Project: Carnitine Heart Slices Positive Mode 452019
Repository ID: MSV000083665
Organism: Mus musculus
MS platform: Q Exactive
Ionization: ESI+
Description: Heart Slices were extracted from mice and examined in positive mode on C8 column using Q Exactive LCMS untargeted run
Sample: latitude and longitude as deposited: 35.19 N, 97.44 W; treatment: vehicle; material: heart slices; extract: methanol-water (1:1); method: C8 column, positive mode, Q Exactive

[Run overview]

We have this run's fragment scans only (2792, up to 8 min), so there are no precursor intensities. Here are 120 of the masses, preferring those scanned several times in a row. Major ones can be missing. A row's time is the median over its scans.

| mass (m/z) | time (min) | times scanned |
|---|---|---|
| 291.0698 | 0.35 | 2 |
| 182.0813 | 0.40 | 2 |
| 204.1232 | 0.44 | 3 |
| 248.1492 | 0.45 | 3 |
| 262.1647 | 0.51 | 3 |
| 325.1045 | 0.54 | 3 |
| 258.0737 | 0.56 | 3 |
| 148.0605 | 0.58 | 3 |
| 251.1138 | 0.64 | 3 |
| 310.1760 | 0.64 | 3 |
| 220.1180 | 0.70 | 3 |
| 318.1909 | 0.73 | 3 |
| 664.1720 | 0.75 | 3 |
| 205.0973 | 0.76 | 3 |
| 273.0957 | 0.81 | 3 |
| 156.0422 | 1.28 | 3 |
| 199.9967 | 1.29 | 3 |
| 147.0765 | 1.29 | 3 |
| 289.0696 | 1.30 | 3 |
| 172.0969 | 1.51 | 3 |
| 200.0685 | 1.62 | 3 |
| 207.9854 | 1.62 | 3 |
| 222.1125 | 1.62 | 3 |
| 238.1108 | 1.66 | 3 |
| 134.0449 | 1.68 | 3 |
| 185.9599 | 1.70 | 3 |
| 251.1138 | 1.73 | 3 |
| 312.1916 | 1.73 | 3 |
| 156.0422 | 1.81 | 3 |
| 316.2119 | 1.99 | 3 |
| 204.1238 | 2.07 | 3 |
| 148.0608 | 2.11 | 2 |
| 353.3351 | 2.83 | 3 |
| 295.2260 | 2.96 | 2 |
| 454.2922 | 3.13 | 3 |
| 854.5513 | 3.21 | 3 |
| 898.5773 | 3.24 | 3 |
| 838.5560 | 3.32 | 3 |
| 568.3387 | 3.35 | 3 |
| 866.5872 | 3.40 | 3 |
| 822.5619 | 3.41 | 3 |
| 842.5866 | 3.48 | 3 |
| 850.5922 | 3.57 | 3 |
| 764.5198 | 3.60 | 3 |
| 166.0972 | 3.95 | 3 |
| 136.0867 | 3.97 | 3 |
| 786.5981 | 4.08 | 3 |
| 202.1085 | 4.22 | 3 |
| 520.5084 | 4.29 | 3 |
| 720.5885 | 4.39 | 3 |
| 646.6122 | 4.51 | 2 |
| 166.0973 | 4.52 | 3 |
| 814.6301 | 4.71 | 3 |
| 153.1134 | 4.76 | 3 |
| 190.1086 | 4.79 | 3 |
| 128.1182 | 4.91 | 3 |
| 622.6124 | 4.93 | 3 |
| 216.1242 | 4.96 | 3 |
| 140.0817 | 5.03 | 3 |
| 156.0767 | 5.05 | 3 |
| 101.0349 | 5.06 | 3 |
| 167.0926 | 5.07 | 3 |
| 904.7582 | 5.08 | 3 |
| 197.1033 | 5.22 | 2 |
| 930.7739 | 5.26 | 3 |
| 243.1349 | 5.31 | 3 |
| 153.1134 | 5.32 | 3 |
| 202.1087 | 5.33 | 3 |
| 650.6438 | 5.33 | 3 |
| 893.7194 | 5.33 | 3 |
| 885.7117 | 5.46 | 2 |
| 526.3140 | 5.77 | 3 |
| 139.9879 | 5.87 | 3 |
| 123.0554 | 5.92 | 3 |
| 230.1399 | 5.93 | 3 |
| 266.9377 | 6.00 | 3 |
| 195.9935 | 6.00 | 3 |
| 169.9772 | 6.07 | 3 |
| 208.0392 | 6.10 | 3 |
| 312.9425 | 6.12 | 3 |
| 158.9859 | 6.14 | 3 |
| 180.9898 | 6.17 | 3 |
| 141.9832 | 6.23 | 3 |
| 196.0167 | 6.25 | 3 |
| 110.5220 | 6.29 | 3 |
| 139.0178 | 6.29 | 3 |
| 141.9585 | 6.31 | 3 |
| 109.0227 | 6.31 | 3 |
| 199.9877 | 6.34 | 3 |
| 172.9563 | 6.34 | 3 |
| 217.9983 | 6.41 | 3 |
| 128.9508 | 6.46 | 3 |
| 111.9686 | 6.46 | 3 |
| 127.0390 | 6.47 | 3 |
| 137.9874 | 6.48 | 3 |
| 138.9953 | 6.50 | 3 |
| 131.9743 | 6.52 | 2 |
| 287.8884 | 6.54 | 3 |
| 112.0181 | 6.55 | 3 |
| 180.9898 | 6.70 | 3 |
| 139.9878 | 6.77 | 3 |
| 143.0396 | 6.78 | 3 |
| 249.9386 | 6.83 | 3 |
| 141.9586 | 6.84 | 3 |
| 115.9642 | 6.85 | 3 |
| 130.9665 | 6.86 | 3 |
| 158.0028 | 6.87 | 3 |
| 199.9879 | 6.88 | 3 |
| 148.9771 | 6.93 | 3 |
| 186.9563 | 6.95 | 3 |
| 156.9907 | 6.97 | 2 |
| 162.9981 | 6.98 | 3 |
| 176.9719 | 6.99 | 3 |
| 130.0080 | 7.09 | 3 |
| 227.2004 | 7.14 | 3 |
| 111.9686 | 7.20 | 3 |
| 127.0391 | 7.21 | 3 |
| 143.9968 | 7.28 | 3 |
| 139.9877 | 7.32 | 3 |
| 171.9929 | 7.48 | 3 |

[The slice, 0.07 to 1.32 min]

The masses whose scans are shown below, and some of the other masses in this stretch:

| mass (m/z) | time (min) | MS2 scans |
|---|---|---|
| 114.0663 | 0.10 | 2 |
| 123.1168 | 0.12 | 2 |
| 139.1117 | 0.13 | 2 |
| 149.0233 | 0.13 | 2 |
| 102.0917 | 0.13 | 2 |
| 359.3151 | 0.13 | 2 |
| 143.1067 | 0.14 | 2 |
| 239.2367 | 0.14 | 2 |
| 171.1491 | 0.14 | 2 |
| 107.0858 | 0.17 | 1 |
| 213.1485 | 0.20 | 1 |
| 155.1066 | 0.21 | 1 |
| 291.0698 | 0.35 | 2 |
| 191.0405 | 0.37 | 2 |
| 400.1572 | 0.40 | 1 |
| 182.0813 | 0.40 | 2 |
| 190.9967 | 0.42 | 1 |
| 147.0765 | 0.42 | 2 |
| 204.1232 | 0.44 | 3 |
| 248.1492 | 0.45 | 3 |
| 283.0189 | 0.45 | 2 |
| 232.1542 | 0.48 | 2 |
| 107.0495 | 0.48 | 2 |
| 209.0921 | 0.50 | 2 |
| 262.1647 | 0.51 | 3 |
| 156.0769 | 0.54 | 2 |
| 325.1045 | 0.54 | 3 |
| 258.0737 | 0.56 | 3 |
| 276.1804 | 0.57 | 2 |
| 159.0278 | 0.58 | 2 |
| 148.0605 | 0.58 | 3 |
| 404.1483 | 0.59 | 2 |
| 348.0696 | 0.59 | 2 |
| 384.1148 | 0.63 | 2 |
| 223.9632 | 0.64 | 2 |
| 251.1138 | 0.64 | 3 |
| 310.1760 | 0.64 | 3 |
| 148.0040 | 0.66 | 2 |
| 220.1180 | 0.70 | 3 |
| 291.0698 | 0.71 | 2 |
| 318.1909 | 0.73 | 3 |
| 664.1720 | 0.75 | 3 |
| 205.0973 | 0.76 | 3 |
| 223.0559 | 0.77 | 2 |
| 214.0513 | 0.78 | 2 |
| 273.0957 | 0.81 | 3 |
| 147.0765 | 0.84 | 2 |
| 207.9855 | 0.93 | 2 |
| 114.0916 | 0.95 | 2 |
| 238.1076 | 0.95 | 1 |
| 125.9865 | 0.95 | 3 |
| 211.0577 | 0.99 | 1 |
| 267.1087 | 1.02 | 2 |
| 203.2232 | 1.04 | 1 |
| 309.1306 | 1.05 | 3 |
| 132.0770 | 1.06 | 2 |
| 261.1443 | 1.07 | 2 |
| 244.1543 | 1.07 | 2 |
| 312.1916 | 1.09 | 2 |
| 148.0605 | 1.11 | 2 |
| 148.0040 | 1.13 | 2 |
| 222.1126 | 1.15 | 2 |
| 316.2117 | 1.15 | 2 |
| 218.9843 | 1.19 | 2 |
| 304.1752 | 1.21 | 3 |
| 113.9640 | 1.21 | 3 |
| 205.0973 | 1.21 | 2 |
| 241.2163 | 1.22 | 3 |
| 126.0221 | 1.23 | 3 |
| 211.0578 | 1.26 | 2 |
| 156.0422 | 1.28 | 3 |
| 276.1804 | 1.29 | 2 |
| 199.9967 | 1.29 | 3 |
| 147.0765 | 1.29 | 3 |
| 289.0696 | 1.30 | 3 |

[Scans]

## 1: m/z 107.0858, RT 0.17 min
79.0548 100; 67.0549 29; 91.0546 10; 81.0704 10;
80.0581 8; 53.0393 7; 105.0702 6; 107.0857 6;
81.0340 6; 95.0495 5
Composition C8H11+; not identified further.
Annotated peaks: 53.0393 C4H5+ (C4H6 lost); 67.0549 C5H7+ (C3H4 lost); 79.0548 C6H7+ (C2H4 lost); 81.0704 C6H9+ (C2H2 lost); 91.0546 C7H7+ (CH4 lost); 107.0857 precursor

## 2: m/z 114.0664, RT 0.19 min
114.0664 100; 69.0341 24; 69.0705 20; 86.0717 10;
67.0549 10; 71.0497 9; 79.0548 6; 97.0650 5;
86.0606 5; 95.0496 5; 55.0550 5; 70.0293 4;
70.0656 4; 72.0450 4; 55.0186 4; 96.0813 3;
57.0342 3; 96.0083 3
C4H8N3O+; most likely C4H7N3O as [M+H]+. No structure assigned.

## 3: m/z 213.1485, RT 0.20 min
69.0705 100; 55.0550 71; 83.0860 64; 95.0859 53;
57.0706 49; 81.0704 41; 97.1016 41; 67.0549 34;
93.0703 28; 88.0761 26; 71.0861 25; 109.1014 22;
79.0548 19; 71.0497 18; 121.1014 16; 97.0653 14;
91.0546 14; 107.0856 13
Composition C12H21O3+; not identified further.
Annotated peaks: 55.0550 C4H7+; 57.0706 C4H9+; 67.0549 C5H7+; 69.0705 C5H9+; 71.0497 C4H7O+; 71.0861 C5H11+; 79.0548 C6H7+; 81.0704 C6H9+; 83.0860 C6H11+; 91.0546 C7H7+; 93.0703 C7H9+; 95.0859 C7H11+; 97.0653 C6H9O+; 97.1016 C7H13+; 107.0856 C8H11+; 109.1014 C8H13+; 121.1014 C9H13+ (C3H8O3 lost)

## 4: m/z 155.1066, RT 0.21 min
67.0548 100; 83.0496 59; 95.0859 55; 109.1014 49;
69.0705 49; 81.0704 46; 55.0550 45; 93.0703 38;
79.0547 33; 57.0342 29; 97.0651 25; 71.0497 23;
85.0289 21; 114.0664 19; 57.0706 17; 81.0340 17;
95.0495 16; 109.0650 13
C9H15O2+; most likely C9H14O2 as [M+H]+. No structure assigned.
Annotated peaks: 55.0550 C4H7+; 57.0342 C3H5O+ (C6H10O lost); 57.0706 C4H9+ (C5H6O2 lost); 67.0548 C5H7+ (C4H8O2 lost); 69.0705 C5H9+ (C4H6O2 lost); 71.0497 C4H7O+ (C5H8O lost); 79.0547 C6H7+ (C3H8O2 lost); 81.0340 C5H5O+ (C4H10O lost); 81.0704 C6H9+ (C3H6O2 lost); 83.0496 C5H7O+ (C4H8O lost); 85.0289 C4H5O2+ (C5H10 lost); 93.0703 C7H9+ (C2H6O2 lost); 95.0495 C6H7O+ (C3H8O lost); 95.0859 C7H11+ (C2H4O2 lost); 97.0651 C6H9O+ (C3H6O lost); 109.0650 C7H9O+ (C2H6O lost); 109.1014 C8H13+ (CH2O2 lost)

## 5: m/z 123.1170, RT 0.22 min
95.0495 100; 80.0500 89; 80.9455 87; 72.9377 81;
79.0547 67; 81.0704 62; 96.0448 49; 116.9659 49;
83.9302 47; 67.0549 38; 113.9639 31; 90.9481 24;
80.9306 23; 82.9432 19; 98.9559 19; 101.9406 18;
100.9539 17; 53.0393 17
Composition C9H15+; not identified further. A better scan would help confirm this.

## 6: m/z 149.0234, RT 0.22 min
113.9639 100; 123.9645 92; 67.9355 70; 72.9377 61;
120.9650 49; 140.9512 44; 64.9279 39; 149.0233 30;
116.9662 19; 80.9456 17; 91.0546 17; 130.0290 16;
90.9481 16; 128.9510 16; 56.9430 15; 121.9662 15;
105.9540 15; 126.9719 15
Reads as inorganic or metal-containing ion.

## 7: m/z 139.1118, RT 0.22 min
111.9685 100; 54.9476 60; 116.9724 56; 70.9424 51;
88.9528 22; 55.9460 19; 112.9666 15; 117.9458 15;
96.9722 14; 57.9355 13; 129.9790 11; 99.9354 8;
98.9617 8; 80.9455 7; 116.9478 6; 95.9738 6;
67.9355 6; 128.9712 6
Reads as inorganic or metal-containing ion.

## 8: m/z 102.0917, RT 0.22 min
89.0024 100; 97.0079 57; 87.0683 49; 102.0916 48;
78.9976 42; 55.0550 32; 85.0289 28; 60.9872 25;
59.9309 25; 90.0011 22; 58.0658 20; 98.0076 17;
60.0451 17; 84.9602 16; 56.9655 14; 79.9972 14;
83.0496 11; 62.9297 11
Tentative composition C5H12NO+. Possibly formed in the source. Some main peaks are unassigned, so the spectrum may be mixed.

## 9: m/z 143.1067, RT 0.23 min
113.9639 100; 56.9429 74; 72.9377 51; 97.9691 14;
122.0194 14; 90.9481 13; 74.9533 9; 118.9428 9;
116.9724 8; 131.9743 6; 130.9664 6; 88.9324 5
Reads as inorganic or metal-containing ion.

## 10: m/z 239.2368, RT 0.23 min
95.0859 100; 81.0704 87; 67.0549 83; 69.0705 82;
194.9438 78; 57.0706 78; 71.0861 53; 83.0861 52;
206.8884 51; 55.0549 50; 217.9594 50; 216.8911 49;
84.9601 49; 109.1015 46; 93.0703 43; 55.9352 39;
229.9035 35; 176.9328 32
C16H31O+; most likely C16H30O as [M+H]+. No structure assigned.
Annotated peaks: 55.0549 C4H7+; 57.0706 C4H9+; 67.0549 C5H7+; 69.0705 C5H9+; 71.0861 C5H11+; 81.0704 C6H9+; 83.0861 C6H11+; 93.0703 C7H9+; 95.0859 C7H11+; 109.1015 C8H13+
Possible structures for C16H30O [M+H]+ (probability): hexadec-1-yn-3-ol, C#CC(O)CCCCCCCCCCCCC (17%); 15-Hexadecenal, C=CCCCCCCCCCCCCCC=O (6%); Hexadec-8-en-2-one, CCCCCCCC=CCCCCCC(C)=O (3%); not listed (74%)

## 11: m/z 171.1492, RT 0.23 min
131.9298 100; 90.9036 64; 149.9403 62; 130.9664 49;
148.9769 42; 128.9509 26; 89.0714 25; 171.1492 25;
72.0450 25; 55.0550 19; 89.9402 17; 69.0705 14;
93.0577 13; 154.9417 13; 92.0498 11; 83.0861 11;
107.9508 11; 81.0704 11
Tentative composition C9H19N2O+. A better scan would help confirm this. Some main peaks are unassigned, so the spectrum may be mixed.

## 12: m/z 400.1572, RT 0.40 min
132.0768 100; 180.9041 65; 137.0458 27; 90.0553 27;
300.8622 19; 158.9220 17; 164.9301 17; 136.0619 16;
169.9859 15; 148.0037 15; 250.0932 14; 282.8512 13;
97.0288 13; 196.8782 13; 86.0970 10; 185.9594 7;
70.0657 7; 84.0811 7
By mass alone: 97.0288 C5H5O2+, 90.0553 C3H8NO2+, 86.0970 C5H12N+, 84.0811 C5H10N+, 70.0657 C4H8N+.

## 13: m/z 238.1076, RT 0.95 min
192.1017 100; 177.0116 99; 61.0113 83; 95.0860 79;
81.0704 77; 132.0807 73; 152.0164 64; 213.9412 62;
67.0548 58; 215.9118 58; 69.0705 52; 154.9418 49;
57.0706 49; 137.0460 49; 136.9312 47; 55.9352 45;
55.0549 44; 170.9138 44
Composition C12H16NO4+; not identified further. A better scan would help confirm this.

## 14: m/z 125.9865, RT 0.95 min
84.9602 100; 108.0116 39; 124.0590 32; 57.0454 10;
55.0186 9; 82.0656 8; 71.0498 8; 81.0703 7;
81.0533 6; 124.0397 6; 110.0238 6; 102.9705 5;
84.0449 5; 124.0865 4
Unassigned.

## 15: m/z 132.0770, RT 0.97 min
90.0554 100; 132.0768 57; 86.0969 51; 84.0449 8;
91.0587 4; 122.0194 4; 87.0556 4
[M+H]+ of C4H9N3O2, probably Creatine, CN(CC(=O)O)C(=N)N. Likely class: Carboxylic acids and derivatives.
Annotated peaks: 87.0556 C3H7N2O+ (CH3NO lost); 90.0554 C3H8NO2+ (CH2N2 lost); 132.0768 precursor
Possible structures for C4H9N3O2 [M+H]+ (probability): Creatine, CN(CC(=O)O)C(=N)N (87%); not listed (13%)

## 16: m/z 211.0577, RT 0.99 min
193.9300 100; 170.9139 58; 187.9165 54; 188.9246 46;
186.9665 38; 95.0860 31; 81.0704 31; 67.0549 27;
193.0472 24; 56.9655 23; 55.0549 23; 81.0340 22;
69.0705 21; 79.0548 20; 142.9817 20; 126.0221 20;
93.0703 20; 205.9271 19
Mass differences fit H2O to 193.0472. By mass alone: 81.0704 C6H9+, 81.0340 C5H5O+, 79.0548 C6H7+, 69.0705 C5H9+, 67.0549 C5H7+, 55.0549 C4H7+.

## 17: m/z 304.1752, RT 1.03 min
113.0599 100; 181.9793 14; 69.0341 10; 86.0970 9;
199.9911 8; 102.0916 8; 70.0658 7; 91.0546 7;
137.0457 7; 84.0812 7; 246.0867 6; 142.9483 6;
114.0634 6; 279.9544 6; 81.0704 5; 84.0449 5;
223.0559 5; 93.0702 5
Tentatively C=C(C)C(=O)OCCOCCOCCOC(=O)C(=C)C (C14H22O6, [M+NH4]+).
Annotated peaks: 69.0341 C4H5O+; 81.0704 C6H9+; 91.0546 C7H7+; 93.0702 C7H9+; 113.0599 C6H9O2+; 137.0457 C4H9O5+
Possible structures for C14H22O6 [M+NH4]+ (probability): C=C(C)C(=O)OCCOCCOCCOC(=O)C(=C)C (67%); not listed (33%)

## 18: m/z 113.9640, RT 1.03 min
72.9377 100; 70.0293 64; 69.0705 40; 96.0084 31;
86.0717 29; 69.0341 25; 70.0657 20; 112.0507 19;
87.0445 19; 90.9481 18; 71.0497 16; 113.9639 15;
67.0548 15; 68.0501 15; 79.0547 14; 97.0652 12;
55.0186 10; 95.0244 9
Unknown.

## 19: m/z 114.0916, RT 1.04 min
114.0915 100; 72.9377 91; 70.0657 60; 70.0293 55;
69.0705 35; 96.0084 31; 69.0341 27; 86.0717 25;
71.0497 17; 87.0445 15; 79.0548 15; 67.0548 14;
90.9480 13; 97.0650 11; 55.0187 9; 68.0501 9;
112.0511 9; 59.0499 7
C6H12NO+; most likely C6H11NO as [M+H]+. No structure assigned.
Annotated peaks: 55.0187 C3H3O+ (C3H9N lost); 59.0499 C3H7O+ (C3H5N lost); 67.0548 C5H7+ (CH5NO lost); 68.0501 C4H6N+ (C2H6O lost); 69.0341 C4H5O+ (C2H7N lost); 69.0705 C5H9+ (CH3NO lost); 70.0293 C3H4NO+ (C3H8 lost); 70.0657 C4H8N+ (C2H4O lost); 71.0497 C4H7O+ (C2H5N lost); 79.0548 C6H7+ (H2O + NH3 lost); 97.0650 C6H9O+ (NH3 lost); 114.0915 precursor
Possible structures (probability): Caprolactam, OC1=NCCCCC1 as [M+H]+ (27%); Aminocaproic acid, NCCCCCC(=O)O as [M+H-H2O]+ (4%); not listed (69%)

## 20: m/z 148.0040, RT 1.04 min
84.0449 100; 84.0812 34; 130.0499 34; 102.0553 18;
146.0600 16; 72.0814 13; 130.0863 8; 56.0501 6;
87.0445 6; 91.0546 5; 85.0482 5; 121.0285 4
Tentative composition C2H7NNaO3S+. The call may need more than this one scan. Some main peaks are unassigned, so the spectrum may be mixed.

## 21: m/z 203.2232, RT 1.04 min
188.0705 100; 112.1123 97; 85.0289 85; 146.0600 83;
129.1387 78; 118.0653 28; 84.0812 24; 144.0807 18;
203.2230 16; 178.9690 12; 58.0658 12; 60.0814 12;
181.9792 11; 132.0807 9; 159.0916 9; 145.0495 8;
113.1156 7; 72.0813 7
Composition C10H27N4+; not identified further. Some main peaks are unassigned, so the spectrum may be mixed.

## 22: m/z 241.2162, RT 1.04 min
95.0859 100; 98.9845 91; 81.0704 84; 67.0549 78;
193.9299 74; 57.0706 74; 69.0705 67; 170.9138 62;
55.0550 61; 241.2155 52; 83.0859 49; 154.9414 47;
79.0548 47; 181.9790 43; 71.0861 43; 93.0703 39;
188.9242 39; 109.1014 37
By mass alone: 109.1014 C8H13+, 95.0859 C7H11+, 83.0859 C6H11+, 81.0704 C6H9+, 71.0861 C5H11+, 69.0705 C5H9+, 67.0549 C5H7+, 57.0706 C4H9+, 55.0550 C4H7+.

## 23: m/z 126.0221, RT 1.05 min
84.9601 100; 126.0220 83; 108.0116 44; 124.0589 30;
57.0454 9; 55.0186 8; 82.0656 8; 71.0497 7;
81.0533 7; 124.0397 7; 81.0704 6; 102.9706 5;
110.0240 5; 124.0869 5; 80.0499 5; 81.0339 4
Composition C2H8NO3S+; not identified further. Some main peaks are unassigned, so the spectrum may be mixed.

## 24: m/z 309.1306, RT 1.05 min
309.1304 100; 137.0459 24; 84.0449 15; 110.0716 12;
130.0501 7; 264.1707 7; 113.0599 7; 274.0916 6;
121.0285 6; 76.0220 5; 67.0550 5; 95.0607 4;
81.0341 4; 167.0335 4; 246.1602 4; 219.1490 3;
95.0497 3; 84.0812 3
Tentative composition C11H21N2O8+. A better scan would help confirm this.
Annotated peaks: 67.0550 C5H7+; 81.0341 C5H5O+; 84.0449 C4H6NO+; 84.0812 C5H10N+; 95.0497 C6H7O+; 95.0607 C5H7N2+; 113.0599 C6H9O2+; 121.0285 C7H5O2+; 130.0501 C5H8NO3+; 167.0335 C8H7O4+; 274.0916 C11H16NO7+ (H2O + NH3 lost); 309.1304 precursor
Possible structures (probability): 5-N-Acetyl-2-deoxy-2,3-didehydro-neuraminic acid, CC(=O)NC1C(O)C=C(C(=O)O)OC1C(O)C(O)CO as [M+NH4]+ (6%); CC(=O)NC1C(O)CC(O)(C(=O)O)OC1C(O)C(O)CN as [M+H]+ (5%); not listed (89%)

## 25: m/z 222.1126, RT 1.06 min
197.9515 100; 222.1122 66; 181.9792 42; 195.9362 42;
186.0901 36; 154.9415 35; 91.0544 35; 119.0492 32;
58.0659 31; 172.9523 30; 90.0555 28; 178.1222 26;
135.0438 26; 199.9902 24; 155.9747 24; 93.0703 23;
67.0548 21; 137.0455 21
Tentative composition C12H16NO3+. A better scan would help confirm this.

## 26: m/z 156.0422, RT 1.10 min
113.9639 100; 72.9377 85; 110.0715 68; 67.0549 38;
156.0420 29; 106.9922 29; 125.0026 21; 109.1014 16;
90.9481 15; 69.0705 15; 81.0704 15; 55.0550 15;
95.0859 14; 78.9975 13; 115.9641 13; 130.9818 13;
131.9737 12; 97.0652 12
Unassigned.

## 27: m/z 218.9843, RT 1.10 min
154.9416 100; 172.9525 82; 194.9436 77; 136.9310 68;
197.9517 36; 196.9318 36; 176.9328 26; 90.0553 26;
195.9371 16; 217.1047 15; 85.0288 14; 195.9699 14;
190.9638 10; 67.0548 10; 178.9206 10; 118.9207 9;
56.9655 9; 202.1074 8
Reads as inorganic or metal-containing ion.

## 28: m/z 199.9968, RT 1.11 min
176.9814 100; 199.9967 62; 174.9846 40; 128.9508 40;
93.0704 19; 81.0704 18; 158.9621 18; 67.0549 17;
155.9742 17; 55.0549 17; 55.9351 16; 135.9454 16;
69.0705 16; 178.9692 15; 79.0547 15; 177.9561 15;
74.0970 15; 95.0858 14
Probably not a sample metabolite as such: iron adduct ion, FeC2H9N4O2Na+.

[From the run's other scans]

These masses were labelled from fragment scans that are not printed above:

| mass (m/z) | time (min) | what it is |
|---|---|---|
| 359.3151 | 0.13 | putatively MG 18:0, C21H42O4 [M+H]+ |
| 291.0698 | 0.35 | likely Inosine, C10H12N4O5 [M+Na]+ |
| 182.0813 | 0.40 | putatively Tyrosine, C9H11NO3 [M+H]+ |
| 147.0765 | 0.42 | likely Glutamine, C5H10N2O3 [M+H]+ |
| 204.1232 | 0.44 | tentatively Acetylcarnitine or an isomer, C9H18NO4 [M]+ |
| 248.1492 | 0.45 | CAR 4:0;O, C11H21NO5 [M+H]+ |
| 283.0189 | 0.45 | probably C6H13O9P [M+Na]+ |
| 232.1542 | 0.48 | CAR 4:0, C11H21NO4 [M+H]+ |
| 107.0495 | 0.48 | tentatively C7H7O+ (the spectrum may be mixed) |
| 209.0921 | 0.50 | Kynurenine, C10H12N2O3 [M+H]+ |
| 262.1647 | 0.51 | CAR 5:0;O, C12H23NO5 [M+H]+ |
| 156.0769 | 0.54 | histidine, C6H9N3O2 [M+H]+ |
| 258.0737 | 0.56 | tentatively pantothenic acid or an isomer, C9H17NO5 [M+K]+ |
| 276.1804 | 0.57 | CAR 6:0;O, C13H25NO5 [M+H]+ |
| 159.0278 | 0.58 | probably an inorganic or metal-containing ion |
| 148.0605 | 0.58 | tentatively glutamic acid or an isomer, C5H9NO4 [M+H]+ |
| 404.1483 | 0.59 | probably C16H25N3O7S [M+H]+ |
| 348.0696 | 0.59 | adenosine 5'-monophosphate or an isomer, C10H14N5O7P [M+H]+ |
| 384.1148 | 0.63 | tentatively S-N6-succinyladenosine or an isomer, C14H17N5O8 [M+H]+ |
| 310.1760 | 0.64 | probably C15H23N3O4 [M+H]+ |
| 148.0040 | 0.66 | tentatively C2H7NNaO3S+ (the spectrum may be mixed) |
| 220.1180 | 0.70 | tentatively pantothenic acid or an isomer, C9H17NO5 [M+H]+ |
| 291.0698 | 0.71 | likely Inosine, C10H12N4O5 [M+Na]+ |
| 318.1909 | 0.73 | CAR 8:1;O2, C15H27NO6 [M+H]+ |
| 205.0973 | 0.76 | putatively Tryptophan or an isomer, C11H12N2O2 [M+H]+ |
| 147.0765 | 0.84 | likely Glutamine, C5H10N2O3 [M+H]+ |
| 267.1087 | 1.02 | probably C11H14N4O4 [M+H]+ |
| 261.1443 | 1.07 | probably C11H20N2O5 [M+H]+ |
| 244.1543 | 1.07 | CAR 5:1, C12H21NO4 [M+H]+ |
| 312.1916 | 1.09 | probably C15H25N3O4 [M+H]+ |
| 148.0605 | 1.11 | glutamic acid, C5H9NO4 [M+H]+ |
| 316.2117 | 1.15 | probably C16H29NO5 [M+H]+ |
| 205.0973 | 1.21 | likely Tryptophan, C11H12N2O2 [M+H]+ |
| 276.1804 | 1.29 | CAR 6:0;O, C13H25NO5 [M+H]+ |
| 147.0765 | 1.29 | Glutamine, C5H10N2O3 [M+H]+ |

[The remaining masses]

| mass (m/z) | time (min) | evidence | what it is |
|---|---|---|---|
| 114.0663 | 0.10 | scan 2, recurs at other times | probably C4H7N3O [M+H]+ (perhaps background, or a peak's tail) |
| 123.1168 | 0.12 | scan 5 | probably C9H15+ |
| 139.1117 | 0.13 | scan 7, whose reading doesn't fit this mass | unassigned |
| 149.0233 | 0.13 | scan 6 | probably an inorganic or metal-containing ion |
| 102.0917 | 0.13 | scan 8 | tentatively C5H12NO+ (the spectrum may be mixed) |
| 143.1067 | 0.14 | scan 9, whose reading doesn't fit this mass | unassigned |
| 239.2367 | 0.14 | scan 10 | probably C16H30O [M+H]+ |
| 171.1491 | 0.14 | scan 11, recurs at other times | tentatively C9H19N2O+ (the spectrum may be mixed) (perhaps background, or a peak's tail) |
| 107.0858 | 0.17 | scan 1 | C8H11+ |
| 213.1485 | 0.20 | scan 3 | C12H21O3+ |
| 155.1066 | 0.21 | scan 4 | probably C9H14O2 [M+H]+ |
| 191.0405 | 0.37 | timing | probably [M+2Na-H]+ of the molecule that gives 147.0765 (likely Glutamine) |
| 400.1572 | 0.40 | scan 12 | unassigned |
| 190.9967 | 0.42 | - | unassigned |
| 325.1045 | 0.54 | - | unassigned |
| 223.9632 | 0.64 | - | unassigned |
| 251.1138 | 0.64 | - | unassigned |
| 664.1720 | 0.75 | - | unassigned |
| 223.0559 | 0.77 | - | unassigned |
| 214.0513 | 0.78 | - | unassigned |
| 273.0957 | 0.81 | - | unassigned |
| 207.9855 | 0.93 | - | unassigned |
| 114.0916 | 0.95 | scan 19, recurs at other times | probably C6H11NO [M+H]+ (perhaps background, or a peak's tail) |
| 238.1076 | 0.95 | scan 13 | probably C12H16NO4+ |
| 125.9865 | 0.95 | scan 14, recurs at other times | unassigned (perhaps background, or a peak's tail) |
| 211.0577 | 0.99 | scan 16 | unassigned |
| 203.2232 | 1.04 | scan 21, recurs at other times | probably C10H27N4+ (the spectrum may be mixed) (perhaps background, or a peak's tail) |
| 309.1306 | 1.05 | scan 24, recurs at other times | tentatively C11H21N2O8+ (perhaps background, or a peak's tail) |
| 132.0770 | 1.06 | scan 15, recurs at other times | likely Creatine, C4H9N3O2 [M+H]+ (perhaps background, or a peak's tail) |
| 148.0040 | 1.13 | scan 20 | tentatively C2H7NNaO3S+ (the spectrum may be mixed) |
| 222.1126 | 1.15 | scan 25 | tentatively C12H16NO3+ |
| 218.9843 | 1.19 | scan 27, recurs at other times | probably an inorganic or metal-containing ion (perhaps background, or a peak's tail) |
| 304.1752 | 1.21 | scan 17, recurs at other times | tentatively C=C(C)C(=O)OCCOCCOCCOC(=O)C(=C)C, C14H22O6 [M+NH4]+, usually a lab contaminant (perhaps background, or a peak's tail) |
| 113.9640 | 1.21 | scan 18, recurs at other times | unassigned (perhaps background, or a peak's tail) |
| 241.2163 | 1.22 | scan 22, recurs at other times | unassigned (perhaps background, or a peak's tail) |
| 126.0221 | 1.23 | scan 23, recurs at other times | probably C2H8NO3S+ (the spectrum may be mixed) (perhaps background, or a peak's tail) |
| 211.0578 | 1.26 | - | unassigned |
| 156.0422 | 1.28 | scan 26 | unassigned |
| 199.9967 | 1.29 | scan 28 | probably an iron adduct ion |
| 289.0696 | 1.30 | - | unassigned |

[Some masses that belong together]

- At 0.42 min, 2 masses probably come from one molecule, likely Glutamine (C5H10N2O3): 147.0765 [M+H]+ and 191.0405 [M+2Na-H]+.